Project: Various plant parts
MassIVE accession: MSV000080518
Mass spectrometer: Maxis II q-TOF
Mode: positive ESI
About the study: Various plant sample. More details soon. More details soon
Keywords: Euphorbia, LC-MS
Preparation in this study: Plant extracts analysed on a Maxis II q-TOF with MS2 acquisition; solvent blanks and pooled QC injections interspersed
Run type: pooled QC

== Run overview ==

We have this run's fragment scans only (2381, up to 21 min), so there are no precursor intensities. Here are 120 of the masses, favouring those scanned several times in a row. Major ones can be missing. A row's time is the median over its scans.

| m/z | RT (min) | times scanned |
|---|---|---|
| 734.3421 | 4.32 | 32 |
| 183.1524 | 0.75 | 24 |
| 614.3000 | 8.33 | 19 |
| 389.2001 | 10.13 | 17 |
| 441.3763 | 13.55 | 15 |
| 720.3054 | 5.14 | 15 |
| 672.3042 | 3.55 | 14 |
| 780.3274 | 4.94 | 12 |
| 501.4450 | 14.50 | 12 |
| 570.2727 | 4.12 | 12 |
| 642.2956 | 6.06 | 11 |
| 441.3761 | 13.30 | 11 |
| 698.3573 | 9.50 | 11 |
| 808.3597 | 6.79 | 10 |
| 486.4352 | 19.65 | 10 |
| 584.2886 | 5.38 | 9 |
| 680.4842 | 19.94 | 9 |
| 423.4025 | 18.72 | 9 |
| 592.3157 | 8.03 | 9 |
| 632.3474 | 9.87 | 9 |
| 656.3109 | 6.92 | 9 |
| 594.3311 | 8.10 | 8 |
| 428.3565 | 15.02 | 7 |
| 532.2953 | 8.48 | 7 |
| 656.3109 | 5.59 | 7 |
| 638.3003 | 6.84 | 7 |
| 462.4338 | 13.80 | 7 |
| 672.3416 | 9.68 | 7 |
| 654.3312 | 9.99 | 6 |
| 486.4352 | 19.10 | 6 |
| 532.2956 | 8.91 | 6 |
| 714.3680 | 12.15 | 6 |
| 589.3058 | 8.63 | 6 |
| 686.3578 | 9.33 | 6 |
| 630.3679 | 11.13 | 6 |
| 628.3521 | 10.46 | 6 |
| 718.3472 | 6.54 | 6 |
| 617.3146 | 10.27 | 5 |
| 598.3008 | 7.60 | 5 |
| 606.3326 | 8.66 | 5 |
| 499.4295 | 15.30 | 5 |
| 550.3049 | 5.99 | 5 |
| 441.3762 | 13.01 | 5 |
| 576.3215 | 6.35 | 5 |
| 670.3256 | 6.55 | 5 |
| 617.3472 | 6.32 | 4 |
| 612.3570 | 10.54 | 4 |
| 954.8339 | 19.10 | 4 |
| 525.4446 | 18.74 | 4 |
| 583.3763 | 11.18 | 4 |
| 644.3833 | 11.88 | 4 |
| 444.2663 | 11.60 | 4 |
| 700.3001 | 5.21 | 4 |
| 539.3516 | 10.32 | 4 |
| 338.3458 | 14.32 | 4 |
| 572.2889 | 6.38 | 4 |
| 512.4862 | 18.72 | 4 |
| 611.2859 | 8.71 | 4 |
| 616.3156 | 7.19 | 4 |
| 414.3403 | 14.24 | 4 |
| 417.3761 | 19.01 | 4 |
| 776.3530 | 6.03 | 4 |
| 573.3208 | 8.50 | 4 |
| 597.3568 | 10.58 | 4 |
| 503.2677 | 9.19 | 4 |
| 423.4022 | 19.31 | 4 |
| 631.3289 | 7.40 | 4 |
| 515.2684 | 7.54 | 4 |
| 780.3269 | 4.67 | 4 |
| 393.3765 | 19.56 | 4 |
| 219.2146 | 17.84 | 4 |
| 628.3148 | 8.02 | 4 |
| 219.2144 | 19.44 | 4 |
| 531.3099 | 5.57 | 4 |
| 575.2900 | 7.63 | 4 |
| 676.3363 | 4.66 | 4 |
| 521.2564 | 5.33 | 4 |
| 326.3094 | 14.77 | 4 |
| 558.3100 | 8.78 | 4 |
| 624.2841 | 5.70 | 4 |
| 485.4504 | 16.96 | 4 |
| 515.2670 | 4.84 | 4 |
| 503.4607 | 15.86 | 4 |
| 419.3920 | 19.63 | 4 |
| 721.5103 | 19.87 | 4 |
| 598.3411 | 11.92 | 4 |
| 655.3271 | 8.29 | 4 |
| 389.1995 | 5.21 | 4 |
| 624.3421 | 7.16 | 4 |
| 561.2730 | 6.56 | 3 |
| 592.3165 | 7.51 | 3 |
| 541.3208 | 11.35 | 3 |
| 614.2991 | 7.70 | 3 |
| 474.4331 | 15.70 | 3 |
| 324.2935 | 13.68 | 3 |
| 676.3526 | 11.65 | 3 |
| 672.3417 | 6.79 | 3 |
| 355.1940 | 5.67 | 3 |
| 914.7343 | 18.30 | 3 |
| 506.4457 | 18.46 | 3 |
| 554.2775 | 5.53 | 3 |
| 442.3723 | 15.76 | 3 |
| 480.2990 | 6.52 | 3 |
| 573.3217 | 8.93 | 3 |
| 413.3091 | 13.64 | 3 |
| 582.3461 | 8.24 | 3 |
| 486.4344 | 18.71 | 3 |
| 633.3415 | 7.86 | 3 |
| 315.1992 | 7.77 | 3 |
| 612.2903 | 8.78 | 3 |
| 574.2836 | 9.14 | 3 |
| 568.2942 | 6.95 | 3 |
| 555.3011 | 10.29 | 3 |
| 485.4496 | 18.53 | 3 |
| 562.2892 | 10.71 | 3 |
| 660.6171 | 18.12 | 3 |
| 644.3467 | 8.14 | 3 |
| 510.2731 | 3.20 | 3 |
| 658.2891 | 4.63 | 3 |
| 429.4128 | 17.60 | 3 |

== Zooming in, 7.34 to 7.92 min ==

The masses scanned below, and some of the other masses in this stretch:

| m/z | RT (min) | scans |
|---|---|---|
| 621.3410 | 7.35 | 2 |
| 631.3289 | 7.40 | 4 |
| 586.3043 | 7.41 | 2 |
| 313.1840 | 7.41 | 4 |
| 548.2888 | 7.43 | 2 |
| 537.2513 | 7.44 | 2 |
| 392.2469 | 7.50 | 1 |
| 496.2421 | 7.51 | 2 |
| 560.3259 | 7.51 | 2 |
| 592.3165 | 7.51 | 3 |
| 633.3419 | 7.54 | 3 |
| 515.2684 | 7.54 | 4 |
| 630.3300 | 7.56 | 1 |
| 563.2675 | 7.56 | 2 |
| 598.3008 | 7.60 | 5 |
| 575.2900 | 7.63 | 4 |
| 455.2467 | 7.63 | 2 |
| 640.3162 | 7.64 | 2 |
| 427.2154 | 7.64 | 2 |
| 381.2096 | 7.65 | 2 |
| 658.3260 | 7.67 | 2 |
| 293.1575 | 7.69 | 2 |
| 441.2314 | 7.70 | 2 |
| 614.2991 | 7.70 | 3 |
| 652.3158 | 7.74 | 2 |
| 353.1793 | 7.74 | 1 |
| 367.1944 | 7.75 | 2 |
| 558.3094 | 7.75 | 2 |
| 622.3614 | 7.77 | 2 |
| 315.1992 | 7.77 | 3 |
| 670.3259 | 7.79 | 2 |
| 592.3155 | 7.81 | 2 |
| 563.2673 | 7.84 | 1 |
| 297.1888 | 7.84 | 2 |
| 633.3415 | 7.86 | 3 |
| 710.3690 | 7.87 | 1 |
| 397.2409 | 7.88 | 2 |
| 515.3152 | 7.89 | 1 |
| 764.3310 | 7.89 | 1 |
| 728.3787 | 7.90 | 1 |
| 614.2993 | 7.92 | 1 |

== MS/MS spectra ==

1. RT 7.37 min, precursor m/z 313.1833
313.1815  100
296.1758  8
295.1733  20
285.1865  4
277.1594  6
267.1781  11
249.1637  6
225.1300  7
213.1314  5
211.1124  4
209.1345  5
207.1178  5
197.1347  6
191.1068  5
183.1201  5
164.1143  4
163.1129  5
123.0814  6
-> Best ion formula, uncertain: C20H25O3+.
Annotated peaks:
  123.0814 = C8H11O+
  163.1129 = C11H15O+
  191.1068 = C12H15O2+
  207.1178 = C16H15+
  209.1345 = C16H17+
  211.1124 = C15H15O+
  249.1637 = C19H21+
  277.1594 = C20H21O+
  285.1865 = C19H25O2+
  313.1815 = C20H25O3+ (precursor)

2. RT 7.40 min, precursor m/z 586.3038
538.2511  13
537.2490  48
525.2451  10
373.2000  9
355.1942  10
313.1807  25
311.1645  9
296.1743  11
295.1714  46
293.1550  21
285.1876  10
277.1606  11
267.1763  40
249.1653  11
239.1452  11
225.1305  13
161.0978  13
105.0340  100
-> C32H44NO9+; most likely C32H40O9 as [M+NH4]+. No structure assigned.
Annotated peaks:
  105.0340 = C7H5O+
  225.1305 = C9H21O6+
  239.1452 = C17H19O+
  249.1653 = C19H21+
  267.1763 = C19H23O+
  277.1606 = C20H21O+
  285.1876 = C19H25O2+
  293.1550 = C20H21O2+
  311.1645 = C20H23O3+
  313.1807 = C20H25O3+
  355.1942 = C15H31O9+
  373.2000 = C22H29O5+
  525.2451 = C30H37O8+
  537.2490 = C31H37O8+

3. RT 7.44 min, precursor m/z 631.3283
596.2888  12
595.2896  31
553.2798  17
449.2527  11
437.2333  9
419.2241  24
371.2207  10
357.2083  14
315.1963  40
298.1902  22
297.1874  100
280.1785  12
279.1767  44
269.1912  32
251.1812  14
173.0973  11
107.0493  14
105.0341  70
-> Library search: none. No confident formula. Losses from the precursor: H2O + NH3 to 596.2888, C6H6 to 553.2798.

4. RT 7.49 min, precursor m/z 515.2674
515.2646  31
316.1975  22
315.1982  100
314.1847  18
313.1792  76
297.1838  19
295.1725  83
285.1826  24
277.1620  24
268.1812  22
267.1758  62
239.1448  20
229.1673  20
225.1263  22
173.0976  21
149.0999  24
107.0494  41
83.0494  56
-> Best ion formula, uncertain: C29H39O8+. A better scan would help confirm this.
Annotated peaks:
  83.0494 = C5H7O+
  107.0494 = C7H7O+
  173.0976 = C12H13O+
  225.1263 = C16H17O+
  239.1448 = C17H19O+
  267.1758 = C19H23O+
  277.1620 = C13H25O6+
  285.1826 = C19H25O2+
  295.1725 = C13H27O7+
  297.1838 = C20H25O2+
  313.1792 = C20H25O3+
  315.1982 = C20H27O3+
  515.2646 = C29H39O8+ (precursor)

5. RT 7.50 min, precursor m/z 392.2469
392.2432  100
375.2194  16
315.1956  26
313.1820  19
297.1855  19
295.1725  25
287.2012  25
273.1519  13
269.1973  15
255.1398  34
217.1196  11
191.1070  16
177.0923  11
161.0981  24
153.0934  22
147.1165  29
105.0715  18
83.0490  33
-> Best ion formula, uncertain: C22H34NO5+. A better scan would help confirm this.
Annotated peaks:
  83.0490 = C5H7O+
  105.0715 = C8H9+
  147.1165 = C11H15+
  177.0923 = C11H13O2+
  191.1070 = C12H15O2+
  217.1196 = C14H17O2+
  287.2012 = C19H27O2+
  297.1855 = C20H25O2+
  313.1820 = C20H25O3+
  315.1956 = C20H27O3+
  375.2194 = C22H31O5+
  392.2432 = C22H34NO5+ (precursor)

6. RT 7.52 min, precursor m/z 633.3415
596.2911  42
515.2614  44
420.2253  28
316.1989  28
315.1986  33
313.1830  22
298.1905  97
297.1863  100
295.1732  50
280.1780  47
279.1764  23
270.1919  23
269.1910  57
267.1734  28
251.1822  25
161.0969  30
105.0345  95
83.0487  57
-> Best ion formula, uncertain: C33H49N2O10+. Another ion of the same compound would help confirm this.
Annotated peaks:
  83.0487 = C5H7O+
  105.0345 = C7H5O+
  161.0969 = C11H13O+
  251.1822 = C12H27O5+
  267.1734 = C19H23O+
  269.1910 = C19H25O+
  295.1732 = C13H27O7+
  297.1863 = C20H25O2+
  313.1830 = C13H29O8+

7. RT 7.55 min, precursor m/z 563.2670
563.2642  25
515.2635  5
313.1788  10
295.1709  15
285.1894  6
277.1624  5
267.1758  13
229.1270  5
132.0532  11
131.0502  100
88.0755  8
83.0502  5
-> Composition C33H39O8+; not identified further.
Annotated peaks:
  83.0502 = C5H7O+
  131.0502 = C9H7O+
  267.1758 = C19H23O+
  277.1624 = C13H25O6+
  295.1709 = C20H23O2+
  313.1788 = C20H25O3+
  563.2642 = C33H39O8+ (precursor)

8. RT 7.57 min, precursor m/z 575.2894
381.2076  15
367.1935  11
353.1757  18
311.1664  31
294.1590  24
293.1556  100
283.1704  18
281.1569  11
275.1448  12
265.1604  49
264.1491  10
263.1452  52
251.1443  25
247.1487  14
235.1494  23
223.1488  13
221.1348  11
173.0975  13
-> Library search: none. Formula candidates: C24H47O15+ 0.14; C31H43O10+ 0.11.

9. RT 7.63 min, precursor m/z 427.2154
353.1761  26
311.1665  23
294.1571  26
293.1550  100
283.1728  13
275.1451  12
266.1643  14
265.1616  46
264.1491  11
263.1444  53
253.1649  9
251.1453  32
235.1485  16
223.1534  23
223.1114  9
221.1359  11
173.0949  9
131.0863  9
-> Reads as calcium adduct ion (CaC17H39O9+).

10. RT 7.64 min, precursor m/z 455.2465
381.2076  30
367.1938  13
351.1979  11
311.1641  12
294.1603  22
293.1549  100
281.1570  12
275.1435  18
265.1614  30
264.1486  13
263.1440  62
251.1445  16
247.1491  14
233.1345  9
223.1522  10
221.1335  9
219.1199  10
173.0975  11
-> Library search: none. Formula candidates: C25H35N4O2S+ 0.12; C27H35O6+ 0.09.

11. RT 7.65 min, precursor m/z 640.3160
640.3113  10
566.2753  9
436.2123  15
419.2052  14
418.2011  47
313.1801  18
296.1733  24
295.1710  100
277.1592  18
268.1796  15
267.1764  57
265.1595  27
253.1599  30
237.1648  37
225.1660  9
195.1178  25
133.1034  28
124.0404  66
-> C35H46NO10+; most likely C35H45NO10 as [M+H]+. No structure assigned. A better scan would help confirm this.
Annotated peaks:
  124.0404 = C6H6NO2+
  195.1178 = C15H15+
  237.1648 = C18H21+
  253.1599 = C18H21O+
  265.1595 = C19H21O+
  267.1764 = C19H23O+
  277.1592 = C20H21O+
  295.1710 = C20H23O2+
  313.1801 = C20H25O3+
  418.2011 = C26H28NO4+
  566.2753 = C32H40NO8+
  640.3113 = C35H46NO10+ (precursor)

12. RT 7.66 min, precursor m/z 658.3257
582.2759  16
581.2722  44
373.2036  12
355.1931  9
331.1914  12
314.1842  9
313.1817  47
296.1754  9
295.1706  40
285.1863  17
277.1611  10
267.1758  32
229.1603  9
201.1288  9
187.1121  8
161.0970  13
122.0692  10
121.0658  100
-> Composition C35H48NO11+; not identified further.
Annotated peaks:
  121.0658 = C8H9O+
  161.0970 = C11H13O+
  187.1121 = C13H15O+
  201.1288 = C14H17O+
  229.1603 = C16H21O+
  267.1758 = C19H23O+
  285.1863 = C19H25O2+
  295.1706 = C20H23O2+
  331.1914 = C20H27O4+
  581.2722 = C33H41O9+

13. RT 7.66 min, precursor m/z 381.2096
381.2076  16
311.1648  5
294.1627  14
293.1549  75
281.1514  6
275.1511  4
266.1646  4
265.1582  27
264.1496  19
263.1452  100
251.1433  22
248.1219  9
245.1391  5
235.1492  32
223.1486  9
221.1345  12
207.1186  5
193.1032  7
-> Best ion formula, uncertain: C24H29O4+.
Annotated peaks:
  207.1186 = C16H15+
  221.1345 = C17H17+
  223.1486 = C17H19+
  235.1492 = C18H19+
  251.1433 = C18H19O+
  263.1452 = C19H19O+
  265.1582 = C19H21O+
  281.1514 = C19H21O2+
  293.1549 = C20H21O2+
  311.1648 = C20H23O3+
  381.2076 = C24H29O4+ (precursor)

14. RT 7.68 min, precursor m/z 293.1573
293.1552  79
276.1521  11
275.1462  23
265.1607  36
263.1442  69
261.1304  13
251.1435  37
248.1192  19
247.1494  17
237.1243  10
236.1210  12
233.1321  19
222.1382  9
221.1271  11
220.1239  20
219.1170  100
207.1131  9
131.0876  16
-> Best ion formula, uncertain: C13H25O7+. Possibly formed in the source. Much of the strong signal is not assigned to this ion.

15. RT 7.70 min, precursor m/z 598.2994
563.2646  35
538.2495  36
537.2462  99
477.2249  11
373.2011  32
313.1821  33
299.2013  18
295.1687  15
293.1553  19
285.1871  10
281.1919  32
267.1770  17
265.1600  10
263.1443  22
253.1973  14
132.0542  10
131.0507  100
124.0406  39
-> Composition C33H44NO9+; not identified further.
Annotated peaks:
  131.0507 = C9H7O+
  253.1973 = C19H25+
  263.1443 = C19H19O+
  265.1600 = C19H21O+
  285.1871 = C19H25O2+
  293.1553 = C20H21O2+
  295.1687 = C20H23O2+
  299.2013 = C20H27O2+
  373.2011 = C22H29O5+
  477.2249 = C29H33O6+
  537.2462 = C31H37O8+
  563.2646 = C33H39O8+

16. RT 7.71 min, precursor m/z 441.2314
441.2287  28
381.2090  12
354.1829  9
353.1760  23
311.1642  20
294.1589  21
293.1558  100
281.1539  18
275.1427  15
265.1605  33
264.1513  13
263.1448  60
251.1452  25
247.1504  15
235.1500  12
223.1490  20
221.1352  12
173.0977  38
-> Best ion formula, uncertain: C26H33O6+. A better scan would help confirm this.
Annotated peaks:
  173.0977 = C12H13O+
  223.1490 = C17H19+
  235.1500 = C18H19+
  247.1504 = C19H19+
  251.1452 = C18H19O+
  263.1448 = C19H19O+
  265.1605 = C19H21O+
  275.1427 = C20H19O+
  281.1539 = C19H21O2+
  293.1558 = C20H21O2+
  311.1642 = C20H23O3+
  353.1760 = C22H25O4+
  381.2090 = C24H29O4+
  441.2287 = C26H33O6+ (precursor)

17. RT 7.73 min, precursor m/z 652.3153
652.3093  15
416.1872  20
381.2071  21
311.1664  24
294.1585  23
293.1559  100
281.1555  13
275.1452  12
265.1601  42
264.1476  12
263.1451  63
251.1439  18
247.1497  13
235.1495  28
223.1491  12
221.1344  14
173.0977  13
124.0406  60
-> Best ion formula, uncertain: C36H46NO10+. A better scan would help confirm this.
Annotated peaks:
  124.0406 = C6H6NO2+
  173.0977 = C12H13O+
  221.1344 = C17H17+
  223.1491 = C17H19+
  235.1495 = C18H19+
  247.1497 = C19H19+
  251.1439 = C18H19O+
  263.1451 = C19H19O+
  265.1601 = C19H21O+
  281.1555 = C19H21O2+
  652.3093 = C36H46NO10+ (precursor)

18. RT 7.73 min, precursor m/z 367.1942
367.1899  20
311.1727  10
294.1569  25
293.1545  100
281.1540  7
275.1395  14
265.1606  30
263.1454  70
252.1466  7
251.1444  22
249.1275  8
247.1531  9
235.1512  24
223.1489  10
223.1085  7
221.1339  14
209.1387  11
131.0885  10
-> Composition C23H27O4+; not identified further. A better scan would help confirm this.
Annotated peaks:
  221.1339 = C17H17+
  223.1489 = C17H19+
  249.1275 = C18H17O+
  251.1444 = C18H19O+
  263.1454 = C19H19O+
  265.1606 = C19H21O+
  275.1395 = C20H19O+
  281.1540 = C19H21O2+
  293.1545 = C20H21O2+
  367.1899 = C23H27O4+ (precursor)

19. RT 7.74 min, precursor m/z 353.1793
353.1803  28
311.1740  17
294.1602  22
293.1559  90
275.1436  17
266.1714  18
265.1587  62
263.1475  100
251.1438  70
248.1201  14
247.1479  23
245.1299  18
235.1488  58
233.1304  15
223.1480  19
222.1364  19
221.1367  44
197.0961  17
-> Composition C22H25O4+; not identified further.
Annotated peaks:
  197.0961 = C14H13O+
  223.1480 = C17H19+
  233.1304 = C18H17+
  235.1488 = C18H19+
  245.1299 = C19H17+
  247.1479 = C19H19+
  251.1438 = C18H19O+
  265.1587 = C19H21O+
  275.1436 = C20H19O+
  293.1559 = C20H21O2+

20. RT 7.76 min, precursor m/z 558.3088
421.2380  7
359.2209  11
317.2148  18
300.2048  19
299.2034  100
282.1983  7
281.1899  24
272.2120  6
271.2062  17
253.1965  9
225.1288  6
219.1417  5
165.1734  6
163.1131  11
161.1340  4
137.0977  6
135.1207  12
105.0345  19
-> C31H44NO8+; most likely C31H40O8 as [M+NH4]+. No structure assigned.
Annotated peaks:
  105.0345 = C7H5O+
  137.0977 = C9H13O+
  161.1340 = C12H17+
  163.1131 = C11H15O+
  225.1288 = C16H17O+
  253.1965 = C19H25+
  271.2062 = C19H27O+
  281.1899 = C20H25O+
  299.2034 = C20H27O2+
  359.2209 = C22H31O4+
  421.2380 = C27H33O4+

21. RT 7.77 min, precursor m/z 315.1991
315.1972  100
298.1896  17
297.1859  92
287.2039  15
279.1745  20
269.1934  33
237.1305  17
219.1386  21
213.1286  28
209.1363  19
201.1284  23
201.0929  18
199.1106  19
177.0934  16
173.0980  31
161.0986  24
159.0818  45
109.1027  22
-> Best ion formula, uncertain: C20H27O3+.
Annotated peaks:
  109.1027 = C8H13+
  159.0818 = C11H11O+
  199.1106 = C14H15O+
  201.0929 = C13H13O2+
  201.1284 = C14H17O+
  213.1286 = C15H17O+
  219.1386 = C14H19O2+
  279.1745 = C20H23O+
  297.1859 = C20H25O2+
  315.1972 = C20H27O3+ (precursor)

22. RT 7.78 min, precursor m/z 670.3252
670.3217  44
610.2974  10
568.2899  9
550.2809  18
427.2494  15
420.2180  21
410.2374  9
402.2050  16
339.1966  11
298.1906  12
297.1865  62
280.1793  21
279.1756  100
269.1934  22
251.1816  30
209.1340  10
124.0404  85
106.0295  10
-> C36H48NO11+; most likely C36H47NO11 as [M+H]+. No structure assigned.
Chance of each structure for C36H47NO11 [M+H]+:
  C=C1CC(OC(C)=O)C(OC(=O)c2cccnc2)C(C)(C)C=CC(C)C(=O)C2(OC(C)=O)CC(C)C(OC(=O)C(C)C)C2C1OC(C)=O (24%)
  Esulatin M, (rel)-, C=C1C(OC(=O)C(C)C)CC(OC(=O)c2cccnc2)C(C)(C)C=CC(C)C(=O)C2(OC(C)=O)CC(C)C(OC(C)=O)C2C1OC(C)=O (9%)
  something else (67%)
Annotated peaks:
  106.0295 = C6H4NO+
  124.0404 = C6H6NO2+
  209.1340 = C16H17+
  251.1816 = C19H23+
  279.1756 = C20H23O+
  297.1865 = C20H25O2+
  402.2050 = C26H28NO3+
  410.2374 = C18H36NO9+
  550.2809 = C32H40NO7+
  568.2899 = C32H42NO8+
  610.2974 = C34H44NO9+
  670.3217 = C36H48NO11+ (precursor)

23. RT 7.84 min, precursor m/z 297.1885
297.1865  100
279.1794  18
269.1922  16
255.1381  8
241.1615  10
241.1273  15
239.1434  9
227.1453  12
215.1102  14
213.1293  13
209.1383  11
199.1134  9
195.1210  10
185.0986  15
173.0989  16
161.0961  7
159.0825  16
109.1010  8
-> Composition C20H25O2+; not identified further. A better scan would help confirm this.

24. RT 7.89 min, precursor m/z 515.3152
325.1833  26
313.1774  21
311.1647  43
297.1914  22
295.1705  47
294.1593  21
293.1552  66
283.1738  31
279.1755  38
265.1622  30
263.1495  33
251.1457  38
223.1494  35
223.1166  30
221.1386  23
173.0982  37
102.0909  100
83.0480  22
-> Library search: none. Formula candidates: C26H47N2O6S+ 0.20.

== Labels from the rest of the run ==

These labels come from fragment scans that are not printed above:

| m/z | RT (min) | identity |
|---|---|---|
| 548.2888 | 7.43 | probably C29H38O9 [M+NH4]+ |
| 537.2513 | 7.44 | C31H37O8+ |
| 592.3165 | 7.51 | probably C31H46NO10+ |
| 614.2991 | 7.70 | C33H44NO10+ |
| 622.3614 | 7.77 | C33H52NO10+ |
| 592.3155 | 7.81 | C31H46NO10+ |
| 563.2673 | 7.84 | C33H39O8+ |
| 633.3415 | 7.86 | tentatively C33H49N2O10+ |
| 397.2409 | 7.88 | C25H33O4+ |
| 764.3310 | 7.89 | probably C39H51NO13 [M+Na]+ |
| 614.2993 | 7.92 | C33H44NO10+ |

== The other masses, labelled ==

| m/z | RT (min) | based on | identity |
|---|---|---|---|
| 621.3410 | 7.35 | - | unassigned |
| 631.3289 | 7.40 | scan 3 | unassigned |
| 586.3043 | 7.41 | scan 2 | probably C32H40O9 [M+NH4]+ |
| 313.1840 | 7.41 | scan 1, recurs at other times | tentatively C20H25O3+ (perhaps background, or a peak's tail) |
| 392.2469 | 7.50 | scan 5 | tentatively C22H34NO5+ |
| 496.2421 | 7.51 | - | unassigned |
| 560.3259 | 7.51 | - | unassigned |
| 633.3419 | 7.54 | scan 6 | tentatively C33H49N2O10+ |
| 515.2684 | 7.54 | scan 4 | tentatively C29H39O8+ |
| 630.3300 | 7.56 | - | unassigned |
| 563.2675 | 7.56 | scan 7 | C33H39O8+ |
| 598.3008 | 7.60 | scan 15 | C33H44NO9+ |
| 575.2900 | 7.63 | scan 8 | unassigned |
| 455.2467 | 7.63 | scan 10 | unassigned |
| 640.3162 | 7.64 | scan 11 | probably C35H45NO10 [M+H]+ |
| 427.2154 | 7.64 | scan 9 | probably a calcium adduct ion |
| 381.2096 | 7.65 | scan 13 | tentatively C24H29O4+ |
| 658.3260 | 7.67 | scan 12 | C35H48NO11+ |
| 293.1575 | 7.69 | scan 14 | tentatively C13H25O7+ (the spectrum may be mixed) |
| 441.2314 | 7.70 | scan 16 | tentatively C26H33O6+ |
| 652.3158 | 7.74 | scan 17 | tentatively C36H46NO10+ |
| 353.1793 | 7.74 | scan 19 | C22H25O4+ |
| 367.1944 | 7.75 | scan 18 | probably C23H27O4+ |
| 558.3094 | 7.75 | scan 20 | probably C31H40O8 [M+NH4]+ |
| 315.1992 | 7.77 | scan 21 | tentatively C20H27O3+ |
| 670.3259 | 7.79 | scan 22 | probably C36H47NO11 [M+H]+ |
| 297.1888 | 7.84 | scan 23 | probably C20H25O2+ |
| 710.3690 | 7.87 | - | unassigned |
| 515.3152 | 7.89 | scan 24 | unassigned |
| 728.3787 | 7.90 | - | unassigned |